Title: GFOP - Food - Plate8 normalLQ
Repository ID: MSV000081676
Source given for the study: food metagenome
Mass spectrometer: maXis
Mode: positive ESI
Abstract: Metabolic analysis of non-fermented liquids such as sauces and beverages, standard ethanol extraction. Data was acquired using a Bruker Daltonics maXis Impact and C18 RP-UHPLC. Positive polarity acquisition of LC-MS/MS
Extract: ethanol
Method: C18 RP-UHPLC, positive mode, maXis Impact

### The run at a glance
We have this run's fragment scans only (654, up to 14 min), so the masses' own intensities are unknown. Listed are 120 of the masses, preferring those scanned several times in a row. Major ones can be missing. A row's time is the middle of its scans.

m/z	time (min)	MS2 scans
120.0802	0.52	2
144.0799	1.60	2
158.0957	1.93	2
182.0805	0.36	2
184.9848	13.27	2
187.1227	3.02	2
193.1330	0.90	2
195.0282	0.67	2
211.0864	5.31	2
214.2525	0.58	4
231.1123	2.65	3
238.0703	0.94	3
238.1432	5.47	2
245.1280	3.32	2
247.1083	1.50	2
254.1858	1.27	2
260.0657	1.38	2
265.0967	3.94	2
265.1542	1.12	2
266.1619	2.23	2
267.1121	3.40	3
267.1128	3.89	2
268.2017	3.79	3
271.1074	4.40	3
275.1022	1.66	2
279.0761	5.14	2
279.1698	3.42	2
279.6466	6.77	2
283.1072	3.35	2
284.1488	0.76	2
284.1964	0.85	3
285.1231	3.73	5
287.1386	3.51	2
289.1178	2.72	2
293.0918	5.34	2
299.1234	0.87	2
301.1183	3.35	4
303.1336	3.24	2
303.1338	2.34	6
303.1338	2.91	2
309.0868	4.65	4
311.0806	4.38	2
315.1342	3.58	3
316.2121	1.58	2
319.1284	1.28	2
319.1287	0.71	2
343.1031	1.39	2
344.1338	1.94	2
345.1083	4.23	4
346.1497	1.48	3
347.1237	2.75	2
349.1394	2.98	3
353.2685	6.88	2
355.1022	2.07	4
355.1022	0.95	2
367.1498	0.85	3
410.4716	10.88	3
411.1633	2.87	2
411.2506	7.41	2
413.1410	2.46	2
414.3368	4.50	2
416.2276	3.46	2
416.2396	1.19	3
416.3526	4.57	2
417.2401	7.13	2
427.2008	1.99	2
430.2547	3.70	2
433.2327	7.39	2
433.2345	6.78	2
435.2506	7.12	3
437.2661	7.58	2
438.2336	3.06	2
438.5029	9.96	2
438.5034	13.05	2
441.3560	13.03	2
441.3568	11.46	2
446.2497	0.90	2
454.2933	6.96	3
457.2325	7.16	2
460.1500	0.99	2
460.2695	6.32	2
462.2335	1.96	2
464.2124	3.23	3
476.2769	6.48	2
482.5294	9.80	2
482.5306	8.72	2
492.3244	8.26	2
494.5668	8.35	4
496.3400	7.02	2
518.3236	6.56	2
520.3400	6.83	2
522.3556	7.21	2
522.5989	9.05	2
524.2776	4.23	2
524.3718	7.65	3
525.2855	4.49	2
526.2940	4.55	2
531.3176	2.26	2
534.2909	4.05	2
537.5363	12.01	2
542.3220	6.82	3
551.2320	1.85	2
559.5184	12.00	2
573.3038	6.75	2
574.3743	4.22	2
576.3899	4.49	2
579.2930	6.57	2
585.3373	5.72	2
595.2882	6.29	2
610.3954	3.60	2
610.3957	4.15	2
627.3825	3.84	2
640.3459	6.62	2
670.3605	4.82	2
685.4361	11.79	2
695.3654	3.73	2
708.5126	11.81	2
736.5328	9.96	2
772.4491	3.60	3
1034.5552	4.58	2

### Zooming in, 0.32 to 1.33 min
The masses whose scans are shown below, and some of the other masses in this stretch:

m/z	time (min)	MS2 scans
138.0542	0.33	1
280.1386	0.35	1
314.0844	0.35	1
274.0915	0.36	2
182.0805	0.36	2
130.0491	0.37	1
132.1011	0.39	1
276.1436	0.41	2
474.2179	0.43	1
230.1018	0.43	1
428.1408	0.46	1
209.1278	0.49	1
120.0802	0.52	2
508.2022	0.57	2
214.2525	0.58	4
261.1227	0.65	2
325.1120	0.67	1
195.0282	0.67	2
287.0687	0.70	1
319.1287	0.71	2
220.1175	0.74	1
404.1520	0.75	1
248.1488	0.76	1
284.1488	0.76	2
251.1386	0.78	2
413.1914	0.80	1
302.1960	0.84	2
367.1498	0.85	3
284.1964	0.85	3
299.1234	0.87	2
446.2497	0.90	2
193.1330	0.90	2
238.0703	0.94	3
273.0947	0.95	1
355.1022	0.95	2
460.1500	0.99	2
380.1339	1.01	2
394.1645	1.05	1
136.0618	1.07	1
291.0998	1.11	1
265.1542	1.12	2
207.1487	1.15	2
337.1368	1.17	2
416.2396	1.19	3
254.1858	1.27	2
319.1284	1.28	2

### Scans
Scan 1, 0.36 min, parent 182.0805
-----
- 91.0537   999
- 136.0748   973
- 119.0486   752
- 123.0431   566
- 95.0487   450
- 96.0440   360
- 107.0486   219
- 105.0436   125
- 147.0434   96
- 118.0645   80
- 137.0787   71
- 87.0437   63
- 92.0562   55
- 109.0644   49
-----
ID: [M+H]+, C9H11NO3, NC(Cc1ccc(O)cc1)C(=O)O, Tyrosine [level 2]. Belongs to Organic acids and derivatives / Carboxylic acids and derivatives.
Peak assignments: 147.0434 C9H7O2+ loss of H2O + NH3; 136.0748 C8H10NO+ tyrosine immonium; 123.0431 C7H7O2+ loss of C2H5NO; 119.0486 C8H7O+ loss of CH5NO2; 118.0645 C8H8N+ loss of CH2O2 + H2O; 109.0644 C7H9O+ (piece *Cc1ccc(O)cc1); 107.0486 C7H7O+ hydroxybenzyl; 95.0487 C6H7O+ (piece *c1ccc(O)cc1); 91.0537 C7H7+ benzyl/tropylium

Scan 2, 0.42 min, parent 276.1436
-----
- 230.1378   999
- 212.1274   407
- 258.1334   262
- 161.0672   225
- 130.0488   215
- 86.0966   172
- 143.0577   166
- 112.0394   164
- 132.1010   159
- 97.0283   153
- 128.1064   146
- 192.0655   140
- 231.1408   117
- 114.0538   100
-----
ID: The ion is C12H22NO6+. Likely class: Carboxylic acids and derivatives.
Peak assignments: 258.1334 C12H20NO5+ loss of H2O; 230.1378 C11H20NO4+ loss of CH2O2; 212.1274 C11H18NO3+ loss of CH2O2 + H2O; 192.0655 C10H10NO3+; 132.1010 C6H14NO2+; 130.0488 C5H8NO3+; 128.1064 C7H14NO+; 114.0538 C5H8NO2+; 112.0394 C5H6NO2+; 97.0283 C5H5O2+; 86.0966 C5H12N+

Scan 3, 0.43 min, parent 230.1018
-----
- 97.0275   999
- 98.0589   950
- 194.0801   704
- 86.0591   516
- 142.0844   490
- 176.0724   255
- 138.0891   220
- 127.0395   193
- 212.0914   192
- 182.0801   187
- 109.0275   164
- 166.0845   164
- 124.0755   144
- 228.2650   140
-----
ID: The ion is C10H16NO5+.
Peak assignments: 212.0914 C10H14NO4+ loss of H2O; 194.0801 C10H12NO3+ loss of 2 H2O; 182.0801 C9H12NO3+ loss of CH4O2; 166.0845 C9H12NO2+ loss of CH2O2 + H2O; 124.0755 C7H10NO+; 109.0275 C6H5O2+; 98.0589 C5H8NO+; 97.0275 C5H5O2+; 86.0591 C4H8NO+
Ranked candidates for C10H17NO6 [M+H-H2O]+: 1-[(2,3,4,5-tetrahydroxyoxan-2-yl)methyl]pyrrolidin-2-one, O=C1CCCN1CC1(O)OCC(O)C(O)C1O (21%); none of these (79%)

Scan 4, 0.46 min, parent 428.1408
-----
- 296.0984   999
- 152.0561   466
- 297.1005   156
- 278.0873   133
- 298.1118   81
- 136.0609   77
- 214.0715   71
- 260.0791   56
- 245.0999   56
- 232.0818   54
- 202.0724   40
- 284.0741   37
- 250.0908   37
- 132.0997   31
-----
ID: Likely formula C16H21N5O9 ([M+H]+, ion C16H22N5O9+). Likely class: Purine nucleosides.
Peak assignments: 296.0984 C11H14N5O5+; 245.0999 C11H17O6+; 214.0715 C10H8N5O+; 152.0561 C5H6N5O+; 136.0609 C5H6N5+
Ranked candidates for C16H21N5O9 [M+H]+: O=C1OC(CO)C(O)CC1Nc1nc2c(ncn2C2OC(CO)C(O)C2O)c(=O)[nH]1 (18%); none of these (82%)

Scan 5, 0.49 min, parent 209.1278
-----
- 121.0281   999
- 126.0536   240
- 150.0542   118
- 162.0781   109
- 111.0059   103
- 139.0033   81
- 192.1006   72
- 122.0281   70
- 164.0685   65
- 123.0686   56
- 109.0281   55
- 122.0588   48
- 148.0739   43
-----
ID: Best ion formula, uncertain: C11H17N2O2+.
Peak assignments: 192.1006 C11H14NO2+ loss of NH3; 162.0781 C9H10N2O+•; 150.0542 C8H8NO2+ loss of C3H9N; 126.0536 C6H8NO2+ loss of C5H9N; 122.0588 C7H8NO+ loss of C4H9NO; 121.0281 C7H5O2+ loss of C4H12N2; 109.0281 C6H5O2+

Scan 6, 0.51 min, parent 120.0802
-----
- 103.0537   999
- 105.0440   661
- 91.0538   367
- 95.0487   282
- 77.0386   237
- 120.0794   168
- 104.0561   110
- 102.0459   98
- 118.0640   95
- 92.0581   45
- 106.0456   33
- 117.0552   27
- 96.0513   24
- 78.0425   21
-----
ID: The ion is C8H10N+.
Peak assignments: 120.0794 precursor; 103.0537 C8H7+ loss of NH3; 91.0538 C7H7+ loss of CH3N; 77.0386 C6H5+ loss of C2H5N

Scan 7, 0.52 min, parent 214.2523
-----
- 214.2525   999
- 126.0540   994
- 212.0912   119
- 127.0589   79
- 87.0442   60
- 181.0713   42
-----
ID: The ion is C14H32N+. Much of the strong signal is not assigned to this ion.

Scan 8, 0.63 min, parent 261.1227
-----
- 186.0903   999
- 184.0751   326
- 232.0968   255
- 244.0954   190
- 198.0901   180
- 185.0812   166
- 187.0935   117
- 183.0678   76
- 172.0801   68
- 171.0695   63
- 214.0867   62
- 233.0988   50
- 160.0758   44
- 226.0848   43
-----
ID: Losses from the precursor: NH3 to 244.0954, C2H5NO2 to 186.0903. Candidate ion formulas, none certain: C14H17N2O3+ 0.96. Top candidate: [M+H]+ of C14H16N2O3. Under C14H17N2O3+: assigned ions: 244.0954 C14H14NO3+, 232.0968 C13H14NO3+, 226.0848 C14H12NO2+, 198.0901 C13H12NO+, 186.0903 C12H12NO+, 184.0751 C12H10NO+, 160.0758 C10H10NO+.

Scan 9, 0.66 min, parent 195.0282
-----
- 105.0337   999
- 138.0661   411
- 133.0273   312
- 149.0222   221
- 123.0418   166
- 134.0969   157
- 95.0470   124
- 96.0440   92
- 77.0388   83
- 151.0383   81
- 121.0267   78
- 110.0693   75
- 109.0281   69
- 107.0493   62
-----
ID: Losses from the precursor: CH2O2 to 149.0222. Fragments with one fitting formula: 109.0281 C6H5O2+, 107.0493 C7H7O+, 77.0388 C6H5+.

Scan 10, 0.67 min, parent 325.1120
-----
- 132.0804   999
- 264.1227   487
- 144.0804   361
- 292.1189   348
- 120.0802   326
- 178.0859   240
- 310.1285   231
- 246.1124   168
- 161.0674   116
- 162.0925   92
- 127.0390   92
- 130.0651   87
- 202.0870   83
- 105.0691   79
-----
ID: Fragments with one fitting formula: 144.0804 C10H10N+, 132.0804 C9H10N+, 130.0651 C9H8N+, 127.0390 C6H7O3+, 120.0802 C8H10N+, 105.0691 C8H9+.

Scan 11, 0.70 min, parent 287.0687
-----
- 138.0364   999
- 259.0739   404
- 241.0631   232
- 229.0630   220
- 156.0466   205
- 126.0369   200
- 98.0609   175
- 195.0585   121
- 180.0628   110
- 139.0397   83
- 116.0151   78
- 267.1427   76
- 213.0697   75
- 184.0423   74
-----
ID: Best ion formula, uncertain: C11H15N2O5S+.
Peak assignments: 259.0739 C10H15N2O4S+ loss of CO; 241.0631 C10H13N2O3S+ loss of CH2O2; 229.0630 C9H13N2O3S+ loss of C2H2O2; 195.0585 C9H11N2OS+ loss of C2H4O4; 184.0423 C8H10NO2S+; 156.0466 C7H10NOS+; 138.0364 C7H8NS+; 126.0369 C6H8NS+; 116.0151 C4H6NOS+

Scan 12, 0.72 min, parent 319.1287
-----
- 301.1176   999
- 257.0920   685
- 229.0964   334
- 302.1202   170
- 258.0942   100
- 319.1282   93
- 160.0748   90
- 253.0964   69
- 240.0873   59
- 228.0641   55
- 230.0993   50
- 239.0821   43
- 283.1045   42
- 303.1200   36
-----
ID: Likely formula C16H18N2O5 ([M+H]+, ion C16H19N2O5+).
Peak assignments: 319.1282 precursor; 301.1176 C16H17N2O4+ loss of H2O; 257.0920 C14H13N2O3+ loss of C2H6O2; 253.0964 C15H13N2O2+; 229.0964 C13H13N2O2+ loss of C3H6O3; 228.0641 C13H10NO3+ loss of C3H9NO2; 160.0748 C10H10NO+

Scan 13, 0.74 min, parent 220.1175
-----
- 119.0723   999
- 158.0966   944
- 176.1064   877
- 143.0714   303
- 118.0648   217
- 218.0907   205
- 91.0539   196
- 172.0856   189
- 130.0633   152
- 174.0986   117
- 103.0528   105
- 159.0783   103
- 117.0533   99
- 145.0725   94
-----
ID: Best ion formula, uncertain: C9H18NO5+. A better scan would help confirm this. Much of the strong signal is not assigned to this ion.

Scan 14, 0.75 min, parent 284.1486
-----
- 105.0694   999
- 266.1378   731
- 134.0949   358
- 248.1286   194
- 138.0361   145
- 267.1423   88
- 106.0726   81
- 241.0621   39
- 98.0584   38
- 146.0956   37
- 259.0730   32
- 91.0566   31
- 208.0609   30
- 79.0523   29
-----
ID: Likely formula C14H21NO5 ([M+H]+, ion C14H22NO5+). A better scan would help confirm this.
Peak assignments: 266.1378 C14H20NO4+ loss of H2O; 134.0949 C9H12N+; 105.0694 C8H9+
Ranked candidates for C14H21NO5 [M+H]+: 3,4,5,6-tetrahydroxy-2-(2-phenylethylamino)hexanal, O=CC(NCCc1ccccc1)C(O)C(O)C(O)CO (13%); OCC1OC(O)(CNCCc2ccccc2)C(O)C1O (in silico) (5%); OC1COC(O)(CNCCc2ccccc2)C(O)C1O (in silico) (5%); OCC1(O)OC(CNCCc2ccccc2)C(O)C1O (3%); none of these (74%)

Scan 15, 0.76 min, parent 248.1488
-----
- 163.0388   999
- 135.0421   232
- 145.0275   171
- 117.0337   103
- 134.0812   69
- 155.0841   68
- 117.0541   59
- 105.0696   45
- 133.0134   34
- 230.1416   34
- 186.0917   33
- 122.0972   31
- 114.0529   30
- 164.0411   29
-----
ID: Fragments with one fitting formula: 134.0812 C5H12NO3+, 117.0541 C5H9O3+.

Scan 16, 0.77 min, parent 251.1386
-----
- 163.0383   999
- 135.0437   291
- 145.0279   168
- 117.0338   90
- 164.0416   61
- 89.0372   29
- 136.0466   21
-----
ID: Likely Caffeoyl putrescin, NCCCCNC(=O)C=Cc1ccc(O)c(O)c1 (C13H18N2O3, [M+H]+). Likely class: Cinnamic acids and derivatives.
Peak assignments: 163.0383 C9H7O3+ caffeoyl acylium; 135.0437 C8H7O2+ (piece *C=Cc1ccc(O)c(O)c1); 117.0338 C8H5O+
Ranked candidates for C13H18N2O3 [M+H]+: Caffeoyl putrescin, NCCCCNC(=O)C=Cc1ccc(O)c(O)c1 (88%); none of these (12%)

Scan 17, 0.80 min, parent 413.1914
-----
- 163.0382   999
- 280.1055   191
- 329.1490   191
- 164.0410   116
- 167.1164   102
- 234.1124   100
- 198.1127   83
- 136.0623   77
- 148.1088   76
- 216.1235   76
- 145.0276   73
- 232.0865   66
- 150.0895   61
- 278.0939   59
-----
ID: Likely formula C19H28N2O8 ([M+H]+, ion C19H29N2O8+). Likely class: Cinnamic acids and derivatives.
Peak assignments: 329.1490 C18H21N2O4+; 280.1055 C13H16N2O5+•; 234.1124 C13H16NO3+; 198.1127 C10H16NO3+; 167.1164 C9H15N2O+; 163.0382 C9H7O3+; 145.0276 C9H5O2+
Ranked candidates for C19H28N2O8 [M+H]+: O=C(C=Cc1ccc(O)c(O)c1)NCCCCNCC(=O)C(O)C(O)C(O)CO (in silico) (18%); none of these (82%)

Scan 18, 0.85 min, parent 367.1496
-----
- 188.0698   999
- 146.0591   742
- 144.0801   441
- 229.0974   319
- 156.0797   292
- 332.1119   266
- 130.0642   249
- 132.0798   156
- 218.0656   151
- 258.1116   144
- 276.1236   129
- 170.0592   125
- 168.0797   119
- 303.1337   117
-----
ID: C17H22N2O7, seen as [M+H]+. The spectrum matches 1-beta-D-Glucopyranosyl-L-tryptophan, O=C(O)C(N)Cc1cn(C2OC(CO)C(O)C(O)C2O)c2ccccc12 (MSI level 2). Class: Nucleosides, nucleotides, and analogues / Nucleoside and nucleotide analogues.
Peak assignments: 332.1119 C17H18NO6+ loss of H2O + NH3; 303.1337 C16H19N2O4+ loss of CH2O2 + H2O; 258.1116 C15H16NO3+; 229.0974 C13H13N2O2+; 218.0656 C8H12NO6+; 188.0698 C11H10NO2+; 170.0592 C11H8NO+; 168.0797 C12H10N+; 156.0797 C11H10N+; 146.0591 C9H8NO+; 144.0801 C10H10N+; 132.0798 C9H10N+; 130.0642 C9H8N+ indolylmethyl (quinolinium)

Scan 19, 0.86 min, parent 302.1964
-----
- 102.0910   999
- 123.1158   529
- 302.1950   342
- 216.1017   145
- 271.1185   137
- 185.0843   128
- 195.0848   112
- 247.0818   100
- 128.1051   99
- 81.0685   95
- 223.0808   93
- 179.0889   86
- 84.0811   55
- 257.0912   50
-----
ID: Tentatively CC1(C)CC(OC(=O)CCC(=O)O)CC(C)(C)N1CCO (C15H27NO5, [M+H]+). A better scan would help confirm this.
Peak assignments: 302.1950 precursor; 123.1158 C9H15+; 102.0910 C5H12NO+; 84.0811 C5H10N+; 81.0685 C6H9+
Ranked candidates for C15H27NO5 [M+H]+: CC1(C)CC(OC(=O)CCC(=O)O)CC(C)(C)N1CCO (60%); CC1(C)CC(O)CC(C)(C)N1CCOC(=O)CCC(=O)O (4%); CCON1C(C)(C)CC(OC(=O)CCC(=O)O)CC1(C)C (3%); CC(O)N1C(C)(C)CC(OC(=O)CCC(=O)O)CC1(C)C (3%); none of these (30%)

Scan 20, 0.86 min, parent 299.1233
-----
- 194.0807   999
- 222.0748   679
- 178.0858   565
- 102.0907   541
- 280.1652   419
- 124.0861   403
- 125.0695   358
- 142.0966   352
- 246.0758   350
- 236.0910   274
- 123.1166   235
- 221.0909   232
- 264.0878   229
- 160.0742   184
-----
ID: Fragments with one fitting formula: 142.0966 C6H12N3O+, 124.0861 C6H10N3+, 123.1166 C9H15+. Candidate ion formulas, none certain: C13H19N2O6+ 0.30.

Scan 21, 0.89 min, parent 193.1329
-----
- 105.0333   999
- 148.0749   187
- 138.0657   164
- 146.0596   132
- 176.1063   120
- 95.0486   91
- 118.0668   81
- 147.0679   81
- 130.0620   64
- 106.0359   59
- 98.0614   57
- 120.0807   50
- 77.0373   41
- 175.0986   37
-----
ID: Likely formula C11H16N2O ([M+H]+, ion C11H17N2O+). Likely class: Benzene and substituted derivatives.
Peak assignments: 176.1063 C11H14NO+ loss of NH3; 148.0749 C9H10NO+ loss of C2H7N; 120.0807 C8H10N+ loss of C3H7NO; 105.0333 C7H5O+ loss of C4H12N2; 95.0486 C6H7O+ loss of C5H10N2; 77.0373 C6H5+

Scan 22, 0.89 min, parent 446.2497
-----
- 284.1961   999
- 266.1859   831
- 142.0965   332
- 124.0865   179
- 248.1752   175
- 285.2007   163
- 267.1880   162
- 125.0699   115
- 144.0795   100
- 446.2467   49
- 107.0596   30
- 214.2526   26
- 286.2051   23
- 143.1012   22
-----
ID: Likely formula C20H35N3O8 ([M+H]+, ion C20H36N3O8+).
Peak assignments: 446.2467 precursor; 284.1961 C14H26N3O3+; 266.1859 C14H24N3O2+; 248.1752 C14H22N3O+; 144.0795 C10H10N+; 142.0965 C6H12N3O+; 125.0699 C6H9N2O+; 124.0865 C6H10N3+

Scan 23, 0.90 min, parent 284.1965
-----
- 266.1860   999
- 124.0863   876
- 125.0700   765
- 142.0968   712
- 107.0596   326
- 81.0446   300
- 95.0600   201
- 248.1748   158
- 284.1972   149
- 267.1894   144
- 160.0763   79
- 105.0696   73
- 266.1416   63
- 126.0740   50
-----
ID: The ion is C14H26N3O3+.
Peak assignments: 284.1972 precursor; 266.1860 C14H24N3O2+ loss of H2O; 248.1748 C14H22N3O+ loss of 2 H2O; 142.0968 C6H12N3O+; 125.0700 C6H9N2O+; 124.0863 C6H10N3+; 107.0596 C6H7N2+; 105.0696 C8H9+; 95.0600 C5H7N2+; 81.0446 C4H5N2+

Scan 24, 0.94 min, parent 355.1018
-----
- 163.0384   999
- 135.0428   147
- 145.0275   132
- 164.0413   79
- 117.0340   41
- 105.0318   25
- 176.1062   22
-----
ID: Putatively Chlorogenic Acid (C16H18O9, [M+H]+): O=C(C=Cc1ccc(O)c(O)c1)OC1CC(O)(C(=O)O)CC(O)C1O The isomer Cryptochlorogenic acid (O=C(C=Cc1ccc(O)c(O)c1)OC1C(O)CC(O)(C(=O)O)CC1O) fits about as well. Class: Organic oxygen compounds / Organooxygen compounds.
Peak assignments: 163.0384 C9H7O3+; 145.0275 C9H5O2+; 135.0428 C8H7O2+; 117.0340 C8H5O+

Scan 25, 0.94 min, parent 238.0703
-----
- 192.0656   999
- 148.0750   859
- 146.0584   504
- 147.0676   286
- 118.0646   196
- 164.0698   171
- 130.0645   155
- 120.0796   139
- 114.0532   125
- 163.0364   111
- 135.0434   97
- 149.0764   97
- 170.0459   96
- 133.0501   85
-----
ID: Likely formula C11H11NO5 ([M+H]+, ion C11H12NO5+).
Peak assignments: 192.0656 C10H10NO3+ loss of CH2O2; 164.0698 C9H10NO2+ loss of C2H2O3; 148.0750 C9H10NO+ loss of C2H2O4; 147.0676 C9H9NO+•; 146.0584 C9H8NO+ loss of C2H4O4; 135.0434 C8H7O2+; 130.0645 C9H8N+; 120.0796 C8H10N+; 118.0646 C8H8N+
Ranked candidates for C11H11NO5 [M+H]+: O=C(O)CC1=C(c2ccoc2)CNC1C(=O)O (16%); none of these (84%)

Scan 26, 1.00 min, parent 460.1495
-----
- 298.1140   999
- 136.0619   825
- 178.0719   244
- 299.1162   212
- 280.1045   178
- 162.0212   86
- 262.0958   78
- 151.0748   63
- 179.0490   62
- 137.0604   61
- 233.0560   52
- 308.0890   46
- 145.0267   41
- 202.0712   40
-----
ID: Likely formula C17H25N5O8S ([M+H]+, ion C17H26N5O8S+).
Peak assignments: 308.0890 C10H18N3O6S+; 298.1140 C11H16N5O5+; 233.0560 C11H9N2O4+; 179.0490 C13H7O+; 178.0719 C7H8N5O+; 162.0212 C5H8NO3S+; 151.0748 C9H11O2+; 136.0619 C5H6N5+
Ranked candidates for C17H25N5O8S [M+H]+: CSCC1OC(n2cnc3c(NCC(=O)C(O)C(O)C(O)CO)ncnc32)C(O)C1O (in silico) (20%); none of these (80%)

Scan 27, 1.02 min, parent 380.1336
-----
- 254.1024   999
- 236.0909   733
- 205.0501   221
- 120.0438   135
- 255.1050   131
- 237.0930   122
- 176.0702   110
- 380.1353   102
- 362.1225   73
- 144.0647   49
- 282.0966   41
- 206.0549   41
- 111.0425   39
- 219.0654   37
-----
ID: Best ion formula, uncertain: C18H22NO8+.
Peak assignments: 380.1353 precursor; 362.1225 C18H20NO7+ loss of H2O; 282.0966 C13H16NO6+ loss of C5H6O2; 254.1024 C12H16NO5+; 236.0909 C12H14NO4+; 176.0702 C10H10NO2+; 144.0647 C6H10NO3+; 120.0438 C7H6NO+

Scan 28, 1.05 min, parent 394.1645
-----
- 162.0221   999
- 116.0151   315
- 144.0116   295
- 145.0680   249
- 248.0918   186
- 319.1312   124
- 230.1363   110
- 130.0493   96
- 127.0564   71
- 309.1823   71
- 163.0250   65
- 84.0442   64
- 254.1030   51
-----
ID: Likely formula C15H27N3O7S ([M+H]+, ion C15H28N3O7S+). Likely class: Carboxylic acids and derivatives.
Peak assignments: 319.1312 C13H23N2O5S+ loss of C2H5NO2; 254.1030 C9H20NO5S+; 248.0918 C13H14NO4+; 230.1363 C11H20NO4+; 162.0221 C5H8NO3S+; 145.0680 C7H13OS+; 144.0116 C5H6NO2S+; 130.0493 C5H8NO3+; 127.0564 C7H11S+; 116.0151 C4H6NOS+; 84.0442 C4H6NO+
Ranked candidates for C15H27N3O7S [M+H]+: NC(CCC(=O)NC(CSCCCCCO)C(=O)NCC(=O)O)C(=O)O (9%); CC(C)(CCO)SCC(NC(=O)CCC(N)C(=O)O)C(=O)NCC(=O)O (9%); CCCC(O)CSCC(NC(=O)CCC(N)C(=O)O)C(=O)NCC(=O)O (5%); none of these (77%)

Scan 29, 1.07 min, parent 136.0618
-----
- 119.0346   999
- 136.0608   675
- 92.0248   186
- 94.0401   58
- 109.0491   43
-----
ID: The ion is C5H6N5+. Likely class: Imidazopyrimidines.
Peak assignments: 136.0608 precursor; 119.0346 C5H3N4+ loss of NH3; 94.0401 C4H4N3+ loss of CH2N2; 92.0248 C4H2N3+ loss of CH4N2

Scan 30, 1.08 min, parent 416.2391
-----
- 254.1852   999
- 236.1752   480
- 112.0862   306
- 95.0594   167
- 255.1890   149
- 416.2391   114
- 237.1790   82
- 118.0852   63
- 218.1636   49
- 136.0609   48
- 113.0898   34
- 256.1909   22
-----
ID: Likely formula C19H33N3O7 ([M+H]+, ion C19H34N3O7+).
Peak assignments: 416.2391 precursor; 254.1852 C13H24N3O2+; 236.1752 C13H22N3O+; 218.1636 C13H20N3+; 118.0852 C5H12NO2+; 112.0862 C5H10N3+; 95.0594 C5H7N2+

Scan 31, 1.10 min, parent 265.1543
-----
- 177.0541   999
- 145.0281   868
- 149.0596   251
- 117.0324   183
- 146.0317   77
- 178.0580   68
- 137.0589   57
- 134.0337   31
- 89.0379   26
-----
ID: Feruloylputrescine, C14H20N2O3, [M+H]+, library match (level 2). SMILES Oc1ccc(C=CC(=O)NCCCCN)cc1OC. Compound class: Phenylpropanoids and polyketides / Cinnamic acids and derivatives.
Peak assignments: 177.0541 C10H9O3+ feruloyl acylium; 149.0596 C9H9O2+ (piece *C=Cc1ccc(O)c(OC)c1); 145.0281 C9H5O2+; 117.0324 C8H5O+; 89.0379 C7H5+

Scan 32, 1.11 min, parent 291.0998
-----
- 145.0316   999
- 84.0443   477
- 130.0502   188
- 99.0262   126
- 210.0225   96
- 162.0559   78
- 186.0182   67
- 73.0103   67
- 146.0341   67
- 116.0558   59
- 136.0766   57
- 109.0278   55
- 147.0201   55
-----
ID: Tentatively CC=CSCC(NC(=O)CCC(N)C(=O)O)C(=O)O (C11H18N2O5S, [M+H]+). Likely class: Carboxylic acids and derivatives.
Peak assignments: 145.0316 C6H9O2S+; 130.0502 C5H8NO3+; 109.0278 C6H5O2+; 99.0262 C5H7S+; 84.0443 C4H6NO+; 73.0103 C3H5S+
Ranked candidates for C11H18N2O5S [M+H]+: CC=CSCC(NC(=O)CCC(N)C(=O)O)C(=O)O (63%); none of these (37%)

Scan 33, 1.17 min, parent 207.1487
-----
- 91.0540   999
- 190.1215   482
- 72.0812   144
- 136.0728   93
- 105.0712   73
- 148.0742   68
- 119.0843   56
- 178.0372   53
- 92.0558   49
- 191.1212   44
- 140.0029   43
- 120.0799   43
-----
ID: Likely formula C12H18N2O ([M+H]+, ion C12H19N2O+). Likely class: Benzene and substituted derivatives.
Peak assignments: 190.1215 C12H16NO+ loss of NH3; 148.0742 C9H10NO+ loss of C3H9N; 120.0799 C8H10N+ loss of C4H9NO; 119.0843 C9H11+ loss of C3H8N2O; 91.0540 C7H7+; 72.0812 C4H10N+
Ranked candidates for C12H18N2O [M+H]+: N-(4-aminobutyl)-2-phenylacetamide, NCCCCNC(=O)Cc1ccccc1 (in silico) (21%); none of these (79%)

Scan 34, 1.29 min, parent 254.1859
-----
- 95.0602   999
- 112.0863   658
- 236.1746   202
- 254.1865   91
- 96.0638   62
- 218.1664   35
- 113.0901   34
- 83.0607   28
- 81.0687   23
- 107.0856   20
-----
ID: Likely formula C13H23N3O2 ([M+H]+, ion C13H24N3O2+). Likely class: Fatty Acyls.
Peak assignments: 254.1865 precursor; 236.1746 C13H22N3O+ loss of H2O; 112.0863 C5H10N3+; 95.0602 C5H7N2+
Ranked candidates for C13H23N3O2 [M+H]+: CCCCCC(O)CC(=O)NCCc1cnc[nH]1 (in silico) (13%); none of these (87%)

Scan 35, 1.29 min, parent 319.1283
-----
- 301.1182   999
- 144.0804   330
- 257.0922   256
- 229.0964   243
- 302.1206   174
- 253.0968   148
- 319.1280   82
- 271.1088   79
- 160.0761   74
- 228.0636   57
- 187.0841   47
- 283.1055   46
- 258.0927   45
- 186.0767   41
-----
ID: Likely formula C16H18N2O5 ([M+H]+, ion C16H19N2O5+).
Peak assignments: 319.1280 precursor; 301.1182 C16H17N2O4+ loss of H2O; 283.1055 C16H15N2O3+ loss of 2 H2O; 257.0922 C14H13N2O3+ loss of C2H6O2; 253.0968 C15H13N2O2+; 229.0964 C13H13N2O2+ loss of C3H6O3; 228.0636 C13H10NO3+ loss of C3H9NO2; 144.0804 C10H10N+

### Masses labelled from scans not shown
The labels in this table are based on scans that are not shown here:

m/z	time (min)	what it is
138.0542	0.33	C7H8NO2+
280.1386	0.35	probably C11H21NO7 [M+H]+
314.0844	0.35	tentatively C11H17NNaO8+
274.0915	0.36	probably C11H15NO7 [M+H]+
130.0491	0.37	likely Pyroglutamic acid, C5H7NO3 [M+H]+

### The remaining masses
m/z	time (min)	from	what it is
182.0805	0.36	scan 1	putatively Tyrosine, C9H11NO3 [M+H]+
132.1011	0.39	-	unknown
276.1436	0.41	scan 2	C12H22NO6+
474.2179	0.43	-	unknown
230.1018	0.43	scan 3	C10H16NO5+
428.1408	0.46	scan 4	probably C16H21N5O9 [M+H]+
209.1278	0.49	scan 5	tentatively C11H17N2O2+
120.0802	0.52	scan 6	C8H10N+
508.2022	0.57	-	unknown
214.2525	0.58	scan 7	probably C14H32N+ (the spectrum may be mixed)
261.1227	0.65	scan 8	unknown
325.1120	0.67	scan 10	unknown
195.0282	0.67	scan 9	unknown
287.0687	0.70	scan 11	tentatively C11H15N2O5S+
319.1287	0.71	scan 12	probably C16H18N2O5 [M+H]+
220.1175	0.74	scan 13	tentatively C9H18NO5+ (the spectrum may be mixed)
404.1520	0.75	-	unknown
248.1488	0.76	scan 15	unknown
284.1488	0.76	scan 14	probably C14H21NO5 [M+H]+
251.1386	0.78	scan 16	likely Caffeoyl putrescin, C13H18N2O3 [M+H]+
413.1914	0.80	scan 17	probably C19H28N2O8 [M+H]+
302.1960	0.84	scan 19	tentatively CC1(C)CC(OC(=O)CCC(=O)O)CC(C)(C)N1CCO, C15H27NO5 [M+H]+, usually a lab contaminant
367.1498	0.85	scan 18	putatively 1-beta-D-Glucopyranosyl-L-tryptophan, C17H22N2O7 [M+H]+
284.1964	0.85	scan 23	C14H26N3O3+
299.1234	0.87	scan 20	unknown
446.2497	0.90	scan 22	probably C20H35N3O8 [M+H]+
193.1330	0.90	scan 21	probably C11H16N2O [M+H]+
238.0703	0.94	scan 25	probably C11H11NO5 [M+H]+
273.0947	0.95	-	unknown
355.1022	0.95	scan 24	putatively Chlorogenic Acid or an isomer, C16H18O9 [M+H]+
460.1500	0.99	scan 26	probably C17H25N5O8S [M+H]+
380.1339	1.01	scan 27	tentatively C18H22NO8+
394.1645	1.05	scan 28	probably C15H27N3O7S [M+H]+
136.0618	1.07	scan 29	C5H6N5+
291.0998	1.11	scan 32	tentatively CC=CSCC(NC(=O)CCC(N)C(=O)O)C(=O)O, C11H18N2O5S [M+H]+
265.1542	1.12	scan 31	putatively Feruloylputrescine, C14H20N2O3 [M+H]+
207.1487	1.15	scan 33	probably C12H18N2O [M+H]+
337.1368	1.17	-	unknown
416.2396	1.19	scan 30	probably C19H33N3O7 [M+H]+
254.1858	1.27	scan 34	probably C13H23N3O2 [M+H]+
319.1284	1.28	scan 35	probably C16H18N2O5 [M+H]+